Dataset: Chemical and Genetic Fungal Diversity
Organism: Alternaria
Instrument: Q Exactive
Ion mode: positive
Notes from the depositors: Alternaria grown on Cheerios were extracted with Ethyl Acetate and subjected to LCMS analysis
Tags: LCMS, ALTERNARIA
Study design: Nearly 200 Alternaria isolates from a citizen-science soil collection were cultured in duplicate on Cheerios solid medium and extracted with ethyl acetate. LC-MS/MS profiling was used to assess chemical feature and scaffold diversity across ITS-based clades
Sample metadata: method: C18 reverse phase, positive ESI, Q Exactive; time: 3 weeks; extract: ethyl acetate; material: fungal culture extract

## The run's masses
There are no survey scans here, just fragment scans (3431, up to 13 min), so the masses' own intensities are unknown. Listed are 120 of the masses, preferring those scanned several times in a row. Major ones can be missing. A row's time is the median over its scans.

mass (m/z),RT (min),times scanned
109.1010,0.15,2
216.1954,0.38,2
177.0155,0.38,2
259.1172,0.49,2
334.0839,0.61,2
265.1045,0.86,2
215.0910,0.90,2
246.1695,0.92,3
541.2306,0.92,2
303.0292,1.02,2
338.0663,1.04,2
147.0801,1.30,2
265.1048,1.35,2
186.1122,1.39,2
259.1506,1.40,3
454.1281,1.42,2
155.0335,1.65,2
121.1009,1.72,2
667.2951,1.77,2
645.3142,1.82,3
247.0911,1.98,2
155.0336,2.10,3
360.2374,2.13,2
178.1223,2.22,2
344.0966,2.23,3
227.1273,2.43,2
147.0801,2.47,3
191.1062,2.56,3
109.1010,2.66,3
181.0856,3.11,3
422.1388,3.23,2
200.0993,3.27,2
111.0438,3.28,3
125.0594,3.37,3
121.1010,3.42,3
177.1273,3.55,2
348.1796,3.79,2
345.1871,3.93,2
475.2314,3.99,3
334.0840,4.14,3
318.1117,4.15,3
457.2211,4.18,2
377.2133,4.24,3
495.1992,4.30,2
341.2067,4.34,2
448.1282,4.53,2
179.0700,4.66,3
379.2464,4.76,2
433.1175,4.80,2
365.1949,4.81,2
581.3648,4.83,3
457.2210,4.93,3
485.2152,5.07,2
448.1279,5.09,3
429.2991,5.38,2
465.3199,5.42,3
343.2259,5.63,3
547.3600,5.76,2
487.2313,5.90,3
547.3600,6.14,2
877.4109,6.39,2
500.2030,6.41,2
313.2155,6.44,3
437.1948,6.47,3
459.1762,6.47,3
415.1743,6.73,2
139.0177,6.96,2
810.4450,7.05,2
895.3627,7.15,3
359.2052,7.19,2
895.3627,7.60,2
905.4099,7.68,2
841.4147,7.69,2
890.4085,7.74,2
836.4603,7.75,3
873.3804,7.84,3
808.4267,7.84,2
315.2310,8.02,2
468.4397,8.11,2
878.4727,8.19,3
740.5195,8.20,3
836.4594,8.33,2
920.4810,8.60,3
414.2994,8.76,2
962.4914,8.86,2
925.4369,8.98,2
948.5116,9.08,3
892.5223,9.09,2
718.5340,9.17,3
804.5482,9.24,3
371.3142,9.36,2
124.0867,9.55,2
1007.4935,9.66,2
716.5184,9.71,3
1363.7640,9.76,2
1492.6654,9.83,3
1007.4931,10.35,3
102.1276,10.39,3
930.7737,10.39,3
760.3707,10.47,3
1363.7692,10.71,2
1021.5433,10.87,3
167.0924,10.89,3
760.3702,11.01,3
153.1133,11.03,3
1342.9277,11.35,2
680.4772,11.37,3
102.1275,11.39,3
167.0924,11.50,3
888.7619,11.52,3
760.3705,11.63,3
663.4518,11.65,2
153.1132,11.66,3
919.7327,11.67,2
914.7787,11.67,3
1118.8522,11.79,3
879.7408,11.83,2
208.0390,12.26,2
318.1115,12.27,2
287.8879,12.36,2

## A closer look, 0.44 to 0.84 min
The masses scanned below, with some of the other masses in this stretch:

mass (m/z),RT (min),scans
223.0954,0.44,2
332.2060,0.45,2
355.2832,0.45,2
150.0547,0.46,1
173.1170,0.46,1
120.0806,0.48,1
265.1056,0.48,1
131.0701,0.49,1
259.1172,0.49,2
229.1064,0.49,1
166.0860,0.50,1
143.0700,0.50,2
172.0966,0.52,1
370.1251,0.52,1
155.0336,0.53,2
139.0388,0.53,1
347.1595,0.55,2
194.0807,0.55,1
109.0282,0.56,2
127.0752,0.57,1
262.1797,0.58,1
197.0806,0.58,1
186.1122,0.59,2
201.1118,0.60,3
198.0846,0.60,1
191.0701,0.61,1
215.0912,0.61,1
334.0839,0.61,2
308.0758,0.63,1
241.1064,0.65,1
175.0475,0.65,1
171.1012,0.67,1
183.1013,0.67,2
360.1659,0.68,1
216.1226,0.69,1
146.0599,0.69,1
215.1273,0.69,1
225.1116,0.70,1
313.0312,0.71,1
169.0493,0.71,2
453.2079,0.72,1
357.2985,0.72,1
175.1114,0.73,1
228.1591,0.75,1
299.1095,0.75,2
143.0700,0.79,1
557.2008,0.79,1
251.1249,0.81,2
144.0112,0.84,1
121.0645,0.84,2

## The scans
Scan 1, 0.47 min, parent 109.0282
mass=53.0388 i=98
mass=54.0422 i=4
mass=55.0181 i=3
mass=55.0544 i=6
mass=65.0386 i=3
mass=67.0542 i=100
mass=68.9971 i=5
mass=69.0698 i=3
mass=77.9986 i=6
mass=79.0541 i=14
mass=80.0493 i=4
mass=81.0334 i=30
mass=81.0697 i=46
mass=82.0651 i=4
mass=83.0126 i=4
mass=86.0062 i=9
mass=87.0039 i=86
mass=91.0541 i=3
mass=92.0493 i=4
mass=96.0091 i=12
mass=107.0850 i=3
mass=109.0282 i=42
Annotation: The ion is C6H5O2+.

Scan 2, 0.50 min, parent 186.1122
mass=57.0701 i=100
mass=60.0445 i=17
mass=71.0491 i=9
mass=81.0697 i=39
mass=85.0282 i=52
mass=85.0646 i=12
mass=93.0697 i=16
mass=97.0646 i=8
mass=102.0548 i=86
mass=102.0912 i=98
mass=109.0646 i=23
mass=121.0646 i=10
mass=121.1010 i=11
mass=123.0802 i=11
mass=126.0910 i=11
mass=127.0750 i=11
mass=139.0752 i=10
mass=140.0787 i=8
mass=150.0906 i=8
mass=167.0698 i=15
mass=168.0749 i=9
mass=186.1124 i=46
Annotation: Likely formula C9H15NO3 ([M+H]+, ion C9H16NO3+).
Peak assignments:
- 186.1124 precursor
- 150.0906 C9H12NO+
- 139.0752 C8H11O2+
- 127.0750 C7H11O2+
- 126.0910 C7H12NO+
- 123.0802 C8H11O+
- 121.0646 C8H9O+
- 109.0646 C7H9O+
- 102.0912 C5H12NO+
- 102.0548 C4H8NO2+
- 97.0646 C6H9O+
- 93.0697 C7H9+
- 85.0646 C5H9O+
- 85.0282 C4H5O2+
- 81.0697 C6H9+
- 71.0491 C4H7O+
- 60.0445 C2H6NO+
- 57.0701 C4H9+
Candidates for C9H15NO3 [M+H]+, with the chance of each:
- CC(=O)CC(=O)NC(=O)CC(C)C (in silico): 0.07
- 2-methyl-N-(3-oxobutanoyl)butanamide, CCC(C)C(=O)NC(=O)CC(C)=O: 0.06
- N-(3-oxobutanoyl)pentanamide, CCCCC(=O)NC(=O)CC(C)=O: 0.04
- other: 0.83

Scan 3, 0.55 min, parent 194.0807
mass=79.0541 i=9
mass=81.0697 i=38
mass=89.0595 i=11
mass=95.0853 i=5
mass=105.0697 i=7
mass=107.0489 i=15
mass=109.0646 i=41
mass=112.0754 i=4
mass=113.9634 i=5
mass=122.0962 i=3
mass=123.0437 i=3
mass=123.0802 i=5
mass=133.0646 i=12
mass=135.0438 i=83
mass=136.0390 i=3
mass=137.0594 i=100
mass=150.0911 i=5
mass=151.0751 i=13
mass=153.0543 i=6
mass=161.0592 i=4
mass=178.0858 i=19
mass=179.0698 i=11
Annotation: The ion is C10H12NO3+.
Peak assignments:
- 153.0543 C8H9O3+
- 151.0751 C9H11O2+
- 150.0911 C9H12NO+
- 137.0594 C8H9O2+
- 135.0438 C8H7O2+
- 133.0646 C9H9O+
- 123.0802 C8H11O+
- 109.0646 C7H9O+
- 107.0489 C7H7O+
- 105.0697 C8H9+
- 95.0853 C7H11+
- 89.0595 C4H9O2+
- 81.0697 C6H9+
- 79.0541 C6H7+

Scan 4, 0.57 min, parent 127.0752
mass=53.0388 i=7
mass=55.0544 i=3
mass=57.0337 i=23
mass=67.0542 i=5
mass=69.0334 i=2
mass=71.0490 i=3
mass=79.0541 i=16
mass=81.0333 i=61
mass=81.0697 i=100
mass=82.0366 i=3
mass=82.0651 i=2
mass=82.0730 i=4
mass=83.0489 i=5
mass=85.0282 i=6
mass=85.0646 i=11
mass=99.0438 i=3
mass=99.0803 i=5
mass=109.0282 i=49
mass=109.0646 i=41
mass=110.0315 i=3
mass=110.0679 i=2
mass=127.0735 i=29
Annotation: The ion is C7H11O2+.
Peak assignments:
- 109.0646 C7H9O+
- 99.0803 C6H11O+
- 85.0646 C5H9O+
- 85.0282 C4H5O2+
- 83.0489 C5H7O+
- 81.0697 C6H9+
- 81.0333 C5H5O+
- 79.0541 C6H7+
- 67.0542 C5H7+
- 57.0337 C3H5O+
- 53.0388 C4H5+

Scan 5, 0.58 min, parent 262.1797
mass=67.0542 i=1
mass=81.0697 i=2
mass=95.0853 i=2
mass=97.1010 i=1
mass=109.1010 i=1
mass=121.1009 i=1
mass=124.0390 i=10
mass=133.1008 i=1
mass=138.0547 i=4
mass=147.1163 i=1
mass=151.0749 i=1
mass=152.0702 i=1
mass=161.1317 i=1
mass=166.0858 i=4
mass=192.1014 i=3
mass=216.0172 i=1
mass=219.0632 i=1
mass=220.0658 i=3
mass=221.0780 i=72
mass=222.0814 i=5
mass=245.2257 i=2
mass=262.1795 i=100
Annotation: Likely formula C16H23NO2 ([M+H]+, ion C16H24NO2+).

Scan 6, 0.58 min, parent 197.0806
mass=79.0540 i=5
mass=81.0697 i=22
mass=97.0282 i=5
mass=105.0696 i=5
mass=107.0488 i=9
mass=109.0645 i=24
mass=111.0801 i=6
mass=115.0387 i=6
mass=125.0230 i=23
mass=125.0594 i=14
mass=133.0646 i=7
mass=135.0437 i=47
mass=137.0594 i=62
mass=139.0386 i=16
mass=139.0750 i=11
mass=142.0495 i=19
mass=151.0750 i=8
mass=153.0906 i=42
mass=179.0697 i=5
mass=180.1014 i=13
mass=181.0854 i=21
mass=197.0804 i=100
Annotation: The ion is C10H13O4+.
Peak assignments:
- 197.0804 precursor
- 179.0697 C10H11O3+
- 153.0906 C9H13O2+
- 151.0750 C9H11O2+
- 139.0750 C8H11O2+
- 139.0386 C7H7O3+
- 137.0594 C8H9O2+
- 135.0437 C8H7O2+
- 133.0646 C9H9O+
- 125.0594 C7H9O2+
- 125.0230 C6H5O3+
- 115.0387 C5H7O3+
- 111.0801 C7H11O+
- 109.0645 C7H9O+
- 107.0488 C7H7O+
- 105.0696 C8H9+
- 97.0282 C5H5O2+
- 81.0697 C6H9+
- 79.0540 C6H7+

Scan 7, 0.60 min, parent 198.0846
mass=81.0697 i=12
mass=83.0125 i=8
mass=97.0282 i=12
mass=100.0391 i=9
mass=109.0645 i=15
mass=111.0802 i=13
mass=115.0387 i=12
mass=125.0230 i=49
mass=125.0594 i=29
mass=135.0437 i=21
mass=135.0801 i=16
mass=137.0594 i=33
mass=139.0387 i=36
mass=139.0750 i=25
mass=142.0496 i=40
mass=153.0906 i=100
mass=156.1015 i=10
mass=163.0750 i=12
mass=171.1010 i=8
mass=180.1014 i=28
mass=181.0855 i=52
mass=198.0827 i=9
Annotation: Tentative composition C10H13O4+. What was isolated is the M+1 isotope of that ion.

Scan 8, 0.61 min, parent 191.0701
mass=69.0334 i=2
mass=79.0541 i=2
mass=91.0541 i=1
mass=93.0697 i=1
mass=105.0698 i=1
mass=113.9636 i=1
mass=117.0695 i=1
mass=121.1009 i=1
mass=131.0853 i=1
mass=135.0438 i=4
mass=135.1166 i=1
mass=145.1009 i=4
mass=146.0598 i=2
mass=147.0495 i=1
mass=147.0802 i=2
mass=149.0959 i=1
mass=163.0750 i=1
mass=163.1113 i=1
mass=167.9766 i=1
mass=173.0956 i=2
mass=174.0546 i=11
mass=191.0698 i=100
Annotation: Tentative composition C11H11O3+. This scan alone may not settle the call.

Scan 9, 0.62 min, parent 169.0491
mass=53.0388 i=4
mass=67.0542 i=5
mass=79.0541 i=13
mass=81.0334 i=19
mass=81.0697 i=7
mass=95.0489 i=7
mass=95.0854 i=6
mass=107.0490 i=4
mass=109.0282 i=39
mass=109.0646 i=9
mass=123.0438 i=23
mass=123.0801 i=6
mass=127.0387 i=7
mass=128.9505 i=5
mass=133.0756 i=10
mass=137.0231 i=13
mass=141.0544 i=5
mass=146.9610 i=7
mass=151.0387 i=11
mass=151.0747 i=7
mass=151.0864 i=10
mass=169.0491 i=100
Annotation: The ion is C8H9O4+.
Peak assignments:
- 169.0491 precursor
- 151.0387 C8H7O3+
- 141.0544 C7H9O3+
- 137.0231 C7H5O3+
- 127.0387 C6H7O3+
- 123.0438 C7H7O2+
- 109.0282 C6H5O2+
- 107.0490 C7H7O+
- 95.0489 C6H7O+
- 81.0697 C6H9+
- 81.0334 C5H5O+
- 79.0541 C6H7+
- 67.0542 C5H7+
- 53.0388 C4H5+

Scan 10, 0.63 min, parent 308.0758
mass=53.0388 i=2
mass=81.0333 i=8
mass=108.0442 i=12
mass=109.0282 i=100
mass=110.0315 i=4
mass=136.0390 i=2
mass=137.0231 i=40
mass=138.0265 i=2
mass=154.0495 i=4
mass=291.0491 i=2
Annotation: The ion is C14H14NO7+.
Peak assignments:
- 154.0495 C7H8NO3+
- 137.0231 C7H5O3+
- 109.0282 C6H5O2+
- 108.0442 C6H6NO+
- 81.0333 C5H5O+

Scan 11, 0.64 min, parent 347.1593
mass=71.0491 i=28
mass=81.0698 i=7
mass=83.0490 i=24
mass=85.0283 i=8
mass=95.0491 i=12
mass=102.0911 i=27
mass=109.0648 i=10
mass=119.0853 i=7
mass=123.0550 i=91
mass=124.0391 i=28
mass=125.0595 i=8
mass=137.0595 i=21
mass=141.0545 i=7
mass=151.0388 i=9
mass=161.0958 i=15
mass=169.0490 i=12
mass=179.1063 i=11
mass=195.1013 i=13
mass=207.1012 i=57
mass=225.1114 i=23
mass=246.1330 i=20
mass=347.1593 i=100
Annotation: Ranked ion formulas (unconfirmed): C18H23N2O5+, score 0.77. The first would be C18H22N2O5 as [M+H]+. Assuming C18H23N2O5+: fragments: 225.1114 C12H17O4+, 207.1012 C12H15O3+, 195.1013 C11H15O3+, 179.1063 C11H15O2+, 169.0490 C8H9O4+, 161.0958 C11H13O+, 151.0388 C8H7O3+, 141.0545 C7H9O3+, 137.0595 C8H9O2+, 125.0595 C7H9O2+, 124.0391 C6H6NO2+, 123.0550 C6H7N2O+, 119.0853 C9H11+, 109.0648 C7H9O+, 102.0911 C5H12NO+, 95.0491 C6H7O+, 85.0283 C4H5O2+, 83.0490 C5H7O+, 81.0698 C6H9+, 71.0491 C4H7O+.

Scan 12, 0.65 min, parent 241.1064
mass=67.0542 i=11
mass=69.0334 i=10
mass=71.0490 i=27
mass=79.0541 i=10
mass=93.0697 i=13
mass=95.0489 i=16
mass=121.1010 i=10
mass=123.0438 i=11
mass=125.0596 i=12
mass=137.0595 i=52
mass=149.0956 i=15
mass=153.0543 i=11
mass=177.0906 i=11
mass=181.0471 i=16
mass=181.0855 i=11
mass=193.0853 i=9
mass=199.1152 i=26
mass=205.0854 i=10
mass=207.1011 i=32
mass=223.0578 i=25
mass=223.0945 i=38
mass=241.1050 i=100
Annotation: Likely formula C12H16O5 ([M+H]+, ion C12H17O5+).
Peak assignments:
- 241.1050 precursor
- 205.0854 C12H13O3+
- 193.0853 C11H13O3+
- 181.0855 C10H13O3+
- 177.0906 C11H13O2+
- 153.0543 C8H9O3+
- 149.0956 C10H13O+
- 137.0595 C8H9O2+
- 125.0596 C7H9O2+
- 123.0438 C7H7O2+
- 95.0489 C6H7O+
- 93.0697 C7H9+
- 79.0541 C6H7+
- 71.0490 C4H7O+
- 69.0334 C4H5O+
- 67.0542 C5H7+

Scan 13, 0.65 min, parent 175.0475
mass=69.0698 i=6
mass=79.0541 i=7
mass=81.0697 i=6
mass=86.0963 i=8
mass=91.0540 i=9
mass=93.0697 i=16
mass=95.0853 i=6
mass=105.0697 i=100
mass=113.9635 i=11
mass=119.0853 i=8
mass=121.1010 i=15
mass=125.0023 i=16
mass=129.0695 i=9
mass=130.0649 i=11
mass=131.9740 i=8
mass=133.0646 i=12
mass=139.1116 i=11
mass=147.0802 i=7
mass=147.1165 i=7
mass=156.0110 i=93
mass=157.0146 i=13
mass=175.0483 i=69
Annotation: The ion is C7H8N2NaO2+. Another ion of the same compound would help confirm this. Some main peaks are unassigned, so the spectrum may be mixed.

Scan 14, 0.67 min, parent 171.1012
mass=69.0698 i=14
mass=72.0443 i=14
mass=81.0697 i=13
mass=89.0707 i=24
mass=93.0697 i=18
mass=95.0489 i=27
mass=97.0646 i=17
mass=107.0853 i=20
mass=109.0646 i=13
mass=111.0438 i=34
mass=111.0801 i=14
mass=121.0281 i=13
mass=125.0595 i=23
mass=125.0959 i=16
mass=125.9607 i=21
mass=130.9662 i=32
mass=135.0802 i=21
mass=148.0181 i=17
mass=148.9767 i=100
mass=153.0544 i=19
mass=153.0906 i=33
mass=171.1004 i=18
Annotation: Likely formula C9H14O3 ([M+H]+, ion C9H15O3+).
Peak assignments:
- 171.1004 precursor
- 153.0906 C9H13O2+
- 135.0802 C9H11O+
- 125.0959 C8H13O+
- 125.0595 C7H9O2+
- 111.0801 C7H11O+
- 111.0438 C6H7O2+
- 109.0646 C7H9O+
- 107.0853 C8H11+
- 97.0646 C6H9O+
- 95.0489 C6H7O+
- 93.0697 C7H9+
- 81.0697 C6H9+
- 69.0698 C5H9+

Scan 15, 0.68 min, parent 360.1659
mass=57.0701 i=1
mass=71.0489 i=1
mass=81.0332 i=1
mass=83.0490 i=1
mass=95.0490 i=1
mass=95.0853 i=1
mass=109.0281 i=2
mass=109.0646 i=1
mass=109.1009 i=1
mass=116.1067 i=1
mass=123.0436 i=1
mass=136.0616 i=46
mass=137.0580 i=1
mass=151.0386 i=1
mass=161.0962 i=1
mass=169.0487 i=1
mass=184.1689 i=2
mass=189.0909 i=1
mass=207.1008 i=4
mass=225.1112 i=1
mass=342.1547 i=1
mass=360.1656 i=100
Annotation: Likely formula C17H21N5O4 ([M+H]+, ion C17H22N5O4+).
Peak assignments:
- 360.1656 precursor
- 207.1008 C12H15O3+
- 136.0616 C5H6N5+
- 109.0281 C6H5O2+

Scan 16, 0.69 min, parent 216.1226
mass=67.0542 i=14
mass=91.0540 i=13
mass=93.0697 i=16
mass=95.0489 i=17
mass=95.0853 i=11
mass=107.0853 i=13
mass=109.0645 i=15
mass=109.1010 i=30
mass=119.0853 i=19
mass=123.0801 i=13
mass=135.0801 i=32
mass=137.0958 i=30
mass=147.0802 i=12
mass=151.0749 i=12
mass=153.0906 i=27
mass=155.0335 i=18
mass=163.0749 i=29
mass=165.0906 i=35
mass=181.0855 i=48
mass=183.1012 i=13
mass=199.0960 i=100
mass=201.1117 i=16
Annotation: The ion is C10H18NO4+.
Peak assignments:
- 199.0960 C10H15O4+
- 181.0855 C10H13O3+
- 163.0749 C10H11O2+
- 153.0906 C9H13O2+
- 151.0749 C9H11O2+
- 137.0958 C9H13O+
- 135.0801 C9H11O+
- 123.0801 C8H11O+
- 119.0853 C9H11+
- 109.1010 C8H13+
- 109.0645 C7H9O+
- 107.0853 C8H11+
- 95.0853 C7H11+
- 95.0489 C6H7O+
- 93.0697 C7H9+
- 91.0540 C7H7+
- 67.0542 C5H7+

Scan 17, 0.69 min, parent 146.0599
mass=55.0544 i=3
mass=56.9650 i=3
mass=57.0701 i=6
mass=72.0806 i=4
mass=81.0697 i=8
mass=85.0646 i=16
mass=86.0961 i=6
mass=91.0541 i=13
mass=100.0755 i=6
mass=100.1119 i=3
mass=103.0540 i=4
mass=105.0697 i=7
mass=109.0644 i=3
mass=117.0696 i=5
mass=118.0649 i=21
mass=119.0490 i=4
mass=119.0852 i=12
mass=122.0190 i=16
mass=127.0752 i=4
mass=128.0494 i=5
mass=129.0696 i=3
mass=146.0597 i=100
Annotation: Tentative composition C9H8NO+.

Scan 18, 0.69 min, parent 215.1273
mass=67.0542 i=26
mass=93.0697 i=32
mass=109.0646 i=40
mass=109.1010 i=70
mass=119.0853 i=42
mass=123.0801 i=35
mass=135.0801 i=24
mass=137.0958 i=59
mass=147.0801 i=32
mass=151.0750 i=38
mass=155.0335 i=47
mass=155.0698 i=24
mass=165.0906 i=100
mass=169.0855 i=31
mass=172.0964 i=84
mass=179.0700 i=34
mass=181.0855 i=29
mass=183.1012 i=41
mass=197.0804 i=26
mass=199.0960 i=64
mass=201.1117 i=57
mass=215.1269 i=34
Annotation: Neutral losses: CH4O to 183.1012, C2H6O to 169.0855. Fragments with one fitting formula: 172.0964 C8H14NO3+, 155.0698 C8H11O3+, 137.0958 C9H13O+, 123.0801 C8H11O+, 109.1010 C8H13+, 109.0646 C7H9O+, 93.0697 C7H9+, 67.0542 C5H7+.

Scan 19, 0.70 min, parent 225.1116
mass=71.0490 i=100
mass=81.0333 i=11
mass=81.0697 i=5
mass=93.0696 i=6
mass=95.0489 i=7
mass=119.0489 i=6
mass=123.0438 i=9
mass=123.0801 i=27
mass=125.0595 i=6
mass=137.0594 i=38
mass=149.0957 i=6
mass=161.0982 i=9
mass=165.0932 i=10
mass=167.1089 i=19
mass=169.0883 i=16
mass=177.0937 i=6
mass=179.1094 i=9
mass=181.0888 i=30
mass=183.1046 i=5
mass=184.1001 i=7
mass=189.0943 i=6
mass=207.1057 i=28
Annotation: Fragments with one fitting formula: 149.0957 C10H13O+, 125.0595 C7H9O2+, 123.0801 C8H11O+, 123.0438 C7H7O2+, 95.0489 C6H7O+, 93.0696 C7H9+, 81.0697 C6H9+, 81.0333 C5H5O+, 71.0490 C4H7O+.

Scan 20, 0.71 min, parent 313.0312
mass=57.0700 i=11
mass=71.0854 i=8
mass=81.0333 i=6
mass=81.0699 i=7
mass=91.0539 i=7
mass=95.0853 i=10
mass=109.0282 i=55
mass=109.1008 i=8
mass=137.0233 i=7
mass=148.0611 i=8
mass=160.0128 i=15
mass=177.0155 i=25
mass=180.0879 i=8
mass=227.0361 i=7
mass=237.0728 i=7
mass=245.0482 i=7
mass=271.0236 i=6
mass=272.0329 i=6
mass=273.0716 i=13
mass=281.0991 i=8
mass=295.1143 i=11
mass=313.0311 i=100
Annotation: Likely formula C14H10O7 ([M+Na]+, ion C14H10NaO7+).

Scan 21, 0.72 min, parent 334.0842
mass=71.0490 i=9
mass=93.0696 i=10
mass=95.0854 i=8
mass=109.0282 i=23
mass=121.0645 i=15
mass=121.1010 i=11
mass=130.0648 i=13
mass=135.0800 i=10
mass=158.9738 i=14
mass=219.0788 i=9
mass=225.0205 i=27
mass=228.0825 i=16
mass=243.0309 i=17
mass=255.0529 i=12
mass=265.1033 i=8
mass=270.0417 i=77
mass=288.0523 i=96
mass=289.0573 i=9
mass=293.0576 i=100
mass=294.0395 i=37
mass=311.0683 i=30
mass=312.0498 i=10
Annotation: Fragments with one fitting formula: 135.0800 C9H11O+, 130.0648 C9H8N+, 121.0645 C8H9O+, 109.0282 C6H5O2+, 95.0854 C7H11+, 93.0696 C7H9+, 71.0490 C4H7O+.

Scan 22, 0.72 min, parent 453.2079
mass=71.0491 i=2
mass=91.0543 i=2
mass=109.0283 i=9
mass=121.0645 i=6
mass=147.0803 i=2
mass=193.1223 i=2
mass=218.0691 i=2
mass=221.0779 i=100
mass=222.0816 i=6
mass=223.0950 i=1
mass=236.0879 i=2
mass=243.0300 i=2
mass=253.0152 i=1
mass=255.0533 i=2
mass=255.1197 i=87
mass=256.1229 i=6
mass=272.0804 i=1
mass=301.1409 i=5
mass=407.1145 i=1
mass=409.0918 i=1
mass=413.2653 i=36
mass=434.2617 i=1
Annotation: Tentative composition C21H34NaO9+.
Peak assignments:
- 301.1409 C16H22NaO4+
- 255.1197 C11H20NaO5+
- 221.0779 C10H14NaO4+
- 121.0645 C8H9O+
- 109.0283 C6H5O2+

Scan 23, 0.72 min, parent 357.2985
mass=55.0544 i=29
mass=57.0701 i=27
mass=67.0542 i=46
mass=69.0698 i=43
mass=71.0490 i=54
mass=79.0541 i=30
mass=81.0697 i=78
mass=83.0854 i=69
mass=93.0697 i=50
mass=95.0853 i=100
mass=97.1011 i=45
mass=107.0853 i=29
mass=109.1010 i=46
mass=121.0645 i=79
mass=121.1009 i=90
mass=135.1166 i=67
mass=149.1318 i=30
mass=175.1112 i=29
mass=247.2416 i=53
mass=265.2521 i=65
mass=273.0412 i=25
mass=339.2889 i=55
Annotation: Lipid MG 18:1 (C21H40O4, [M+H]+); chains and positions are not fixed.
Peak assignments:
- 339.2889 C21H39O3+
- 265.2521 C18H33O+
- 247.2416 C18H31+
- 175.1112 C12H15O+
- 149.1318 C11H17+
- 135.1166 C10H15+
- 121.0645 C8H9O+
- 109.1010 C8H13+
- 107.0853 C8H11+
- 97.1011 C7H13+
- 95.0853 C7H11+
- 93.0697 C7H9+
- 83.0854 C6H11+
- 81.0697 C6H9+
- 79.0541 C6H7+
- 71.0490 C4H7O+
- 69.0698 C5H9+
- 67.0542 C5H7+
- 57.0701 C4H9+
- 55.0544 C4H7+

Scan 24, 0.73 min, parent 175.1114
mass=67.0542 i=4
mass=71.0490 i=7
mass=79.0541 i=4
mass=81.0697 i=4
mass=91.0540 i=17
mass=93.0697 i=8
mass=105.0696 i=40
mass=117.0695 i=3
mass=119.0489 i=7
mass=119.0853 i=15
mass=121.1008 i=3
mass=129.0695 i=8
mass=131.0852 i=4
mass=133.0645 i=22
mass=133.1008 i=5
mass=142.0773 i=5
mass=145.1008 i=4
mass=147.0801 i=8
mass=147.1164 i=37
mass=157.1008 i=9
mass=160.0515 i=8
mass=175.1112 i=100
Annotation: The ion is C12H15O+.
Peak assignments:
- 175.1112 precursor
- 157.1008 C12H13+
- 147.1164 C11H15+
- 147.0801 C10H11O+
- 145.1008 C11H13+
- 142.0773 C11H10+•
- 133.1008 C10H13+
- 133.0645 C9H9O+
- 131.0852 C10H11+
- 129.0695 C10H9+
- 119.0853 C9H11+
- 119.0489 C8H7O+
- 117.0695 C9H9+
- 105.0696 C8H9+
- 93.0697 C7H9+
- 91.0540 C7H7+
- 81.0697 C6H9+
- 79.0541 C6H7+
- 71.0490 C4H7O+
- 67.0542 C5H7+

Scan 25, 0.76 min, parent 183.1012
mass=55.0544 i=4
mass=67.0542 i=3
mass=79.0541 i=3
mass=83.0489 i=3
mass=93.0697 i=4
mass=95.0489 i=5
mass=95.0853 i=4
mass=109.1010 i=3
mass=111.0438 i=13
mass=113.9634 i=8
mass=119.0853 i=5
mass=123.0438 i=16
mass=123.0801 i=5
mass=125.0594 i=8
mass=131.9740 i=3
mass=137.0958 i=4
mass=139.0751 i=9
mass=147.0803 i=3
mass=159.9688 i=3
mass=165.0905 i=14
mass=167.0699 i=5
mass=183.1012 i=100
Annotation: The ion is C10H15O3+.
Peak assignments:
- 183.1012 precursor
- 167.0699 C9H11O3+
- 165.0905 C10H13O2+
- 147.0803 C10H11O+
- 139.0751 C8H11O2+
- 137.0958 C9H13O+
- 125.0594 C7H9O2+
- 123.0801 C8H11O+
- 123.0438 C7H7O2+
- 119.0853 C9H11+
- 111.0438 C6H7O2+
- 109.1010 C8H13+
- 95.0853 C7H11+
- 95.0489 C6H7O+
- 93.0697 C7H9+
- 83.0489 C5H7O+
- 79.0541 C6H7+
- 67.0542 C5H7+
- 55.0544 C4H7+

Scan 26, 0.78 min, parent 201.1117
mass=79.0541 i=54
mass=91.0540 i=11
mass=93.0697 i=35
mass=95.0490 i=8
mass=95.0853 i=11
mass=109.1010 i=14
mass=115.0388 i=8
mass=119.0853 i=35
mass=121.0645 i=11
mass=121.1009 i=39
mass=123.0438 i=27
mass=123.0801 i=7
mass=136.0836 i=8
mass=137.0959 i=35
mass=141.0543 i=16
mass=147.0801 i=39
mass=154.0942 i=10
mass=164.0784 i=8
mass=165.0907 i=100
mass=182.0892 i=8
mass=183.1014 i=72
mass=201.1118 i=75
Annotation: The ion is C10H17O4+.
Peak assignments:
- 201.1118 precursor
- 183.1014 C10H15O3+
- 165.0907 C10H13O2+
- 147.0801 C10H11O+
- 141.0543 C7H9O3+
- 137.0959 C9H13O+
- 123.0801 C8H11O+
- 123.0438 C7H7O2+
- 121.0645 C8H9O+
- 119.0853 C9H11+
- 115.0388 C5H7O3+
- 109.1010 C8H13+
- 95.0853 C7H11+
- 95.0490 C6H7O+
- 93.0697 C7H9+
- 91.0540 C7H7+
- 79.0541 C6H7+

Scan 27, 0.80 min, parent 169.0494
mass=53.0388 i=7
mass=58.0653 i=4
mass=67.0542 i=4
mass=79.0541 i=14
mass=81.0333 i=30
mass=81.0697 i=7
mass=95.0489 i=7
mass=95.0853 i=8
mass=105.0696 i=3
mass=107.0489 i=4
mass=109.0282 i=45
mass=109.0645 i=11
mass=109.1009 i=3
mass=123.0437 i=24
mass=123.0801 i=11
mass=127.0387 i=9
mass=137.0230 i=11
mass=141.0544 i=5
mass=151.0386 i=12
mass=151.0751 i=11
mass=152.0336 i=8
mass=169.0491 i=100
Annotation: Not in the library, but it fragments like 2-(hydroxymethyl)benzoic acid (O=C(O)c1ccccc1CO) offset by +15.9949 = +O. (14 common, 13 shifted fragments) Ion C8H9O4+, neutral C8H8O4. The formula is firmer than the structure.
Peak assignments:
- 169.0491 precursor
- 151.0386 C8H7O3+
- 141.0544 C7H9O3+
- 137.0230 C7H5O3+
- 127.0387 C6H7O3+
- 123.0437 C7H7O2+
- 109.0282 C6H5O2+
- 107.0489 C7H7O+
- 95.0489 C6H7O+
- 81.0697 C6H9+
- 81.0333 C5H5O+
- 79.0541 C6H7+
- 67.0542 C5H7+
- 53.0388 C4H5+

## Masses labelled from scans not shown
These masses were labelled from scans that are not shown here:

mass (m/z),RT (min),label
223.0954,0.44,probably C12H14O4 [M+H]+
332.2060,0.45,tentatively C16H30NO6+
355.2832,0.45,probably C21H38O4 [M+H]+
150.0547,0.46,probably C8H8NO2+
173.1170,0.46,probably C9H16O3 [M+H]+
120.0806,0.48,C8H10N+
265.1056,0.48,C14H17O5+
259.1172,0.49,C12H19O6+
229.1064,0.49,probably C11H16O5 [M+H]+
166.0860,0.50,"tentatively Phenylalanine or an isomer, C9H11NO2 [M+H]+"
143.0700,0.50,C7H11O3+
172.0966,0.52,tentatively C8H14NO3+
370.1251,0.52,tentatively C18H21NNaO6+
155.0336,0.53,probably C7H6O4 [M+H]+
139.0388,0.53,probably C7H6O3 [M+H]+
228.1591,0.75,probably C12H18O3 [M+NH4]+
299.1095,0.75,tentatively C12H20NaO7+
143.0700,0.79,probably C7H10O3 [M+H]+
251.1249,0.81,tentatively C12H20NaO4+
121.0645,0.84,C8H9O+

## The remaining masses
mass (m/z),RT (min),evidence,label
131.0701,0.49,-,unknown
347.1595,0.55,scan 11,unknown
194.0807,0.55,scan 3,C10H12NO3+
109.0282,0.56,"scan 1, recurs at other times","probably C6H5O2+ (perhaps background, or a peak's tail)"
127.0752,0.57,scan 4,C7H11O2+
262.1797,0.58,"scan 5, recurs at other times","probably C16H23NO2 [M+H]+ (perhaps background, or a peak's tail)"
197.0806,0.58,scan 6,C10H13O4+
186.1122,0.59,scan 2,probably C9H15NO3 [M+H]+
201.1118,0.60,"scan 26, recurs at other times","C10H17O4+ (perhaps background, or a peak's tail)"
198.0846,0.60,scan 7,perhaps an isotope peak of C10H13O4+
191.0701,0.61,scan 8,tentatively C11H11O3+
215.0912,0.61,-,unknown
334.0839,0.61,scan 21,unknown
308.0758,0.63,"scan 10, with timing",probably [M+NH4]+ of the molecule that gives 313.0312 (C14H10O7)
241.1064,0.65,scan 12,probably C12H16O5 [M+H]+
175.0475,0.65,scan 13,probably C7H8N2NaO2+ (the spectrum may be mixed)
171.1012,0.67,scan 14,probably C9H14O3 [M+H]+
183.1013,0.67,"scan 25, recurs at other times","C10H15O3+ (perhaps background, or a peak's tail)"
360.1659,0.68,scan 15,probably C17H21N5O4 [M+H]+
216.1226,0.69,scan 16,C10H18NO4+
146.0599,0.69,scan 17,tentatively C9H8NO+
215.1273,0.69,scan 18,unknown
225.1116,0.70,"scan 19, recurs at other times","unknown (perhaps background, or a peak's tail)"
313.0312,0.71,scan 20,probably C14H10O7 [M+Na]+
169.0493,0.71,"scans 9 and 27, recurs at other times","C8H9O4+ (perhaps background, or a peak's tail)"
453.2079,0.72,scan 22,tentatively C21H34NaO9+
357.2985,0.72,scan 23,"MG 18:1, C21H40O4 [M+H]+"
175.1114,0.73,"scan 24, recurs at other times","C12H15O+ (perhaps background, or a peak's tail)"
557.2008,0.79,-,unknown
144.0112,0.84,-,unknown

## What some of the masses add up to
- At 0.71 min, 2 masses probably come from one molecule, C14H10O7: 313.0312 [M+Na]+ and 308.0758 [M+NH4]+.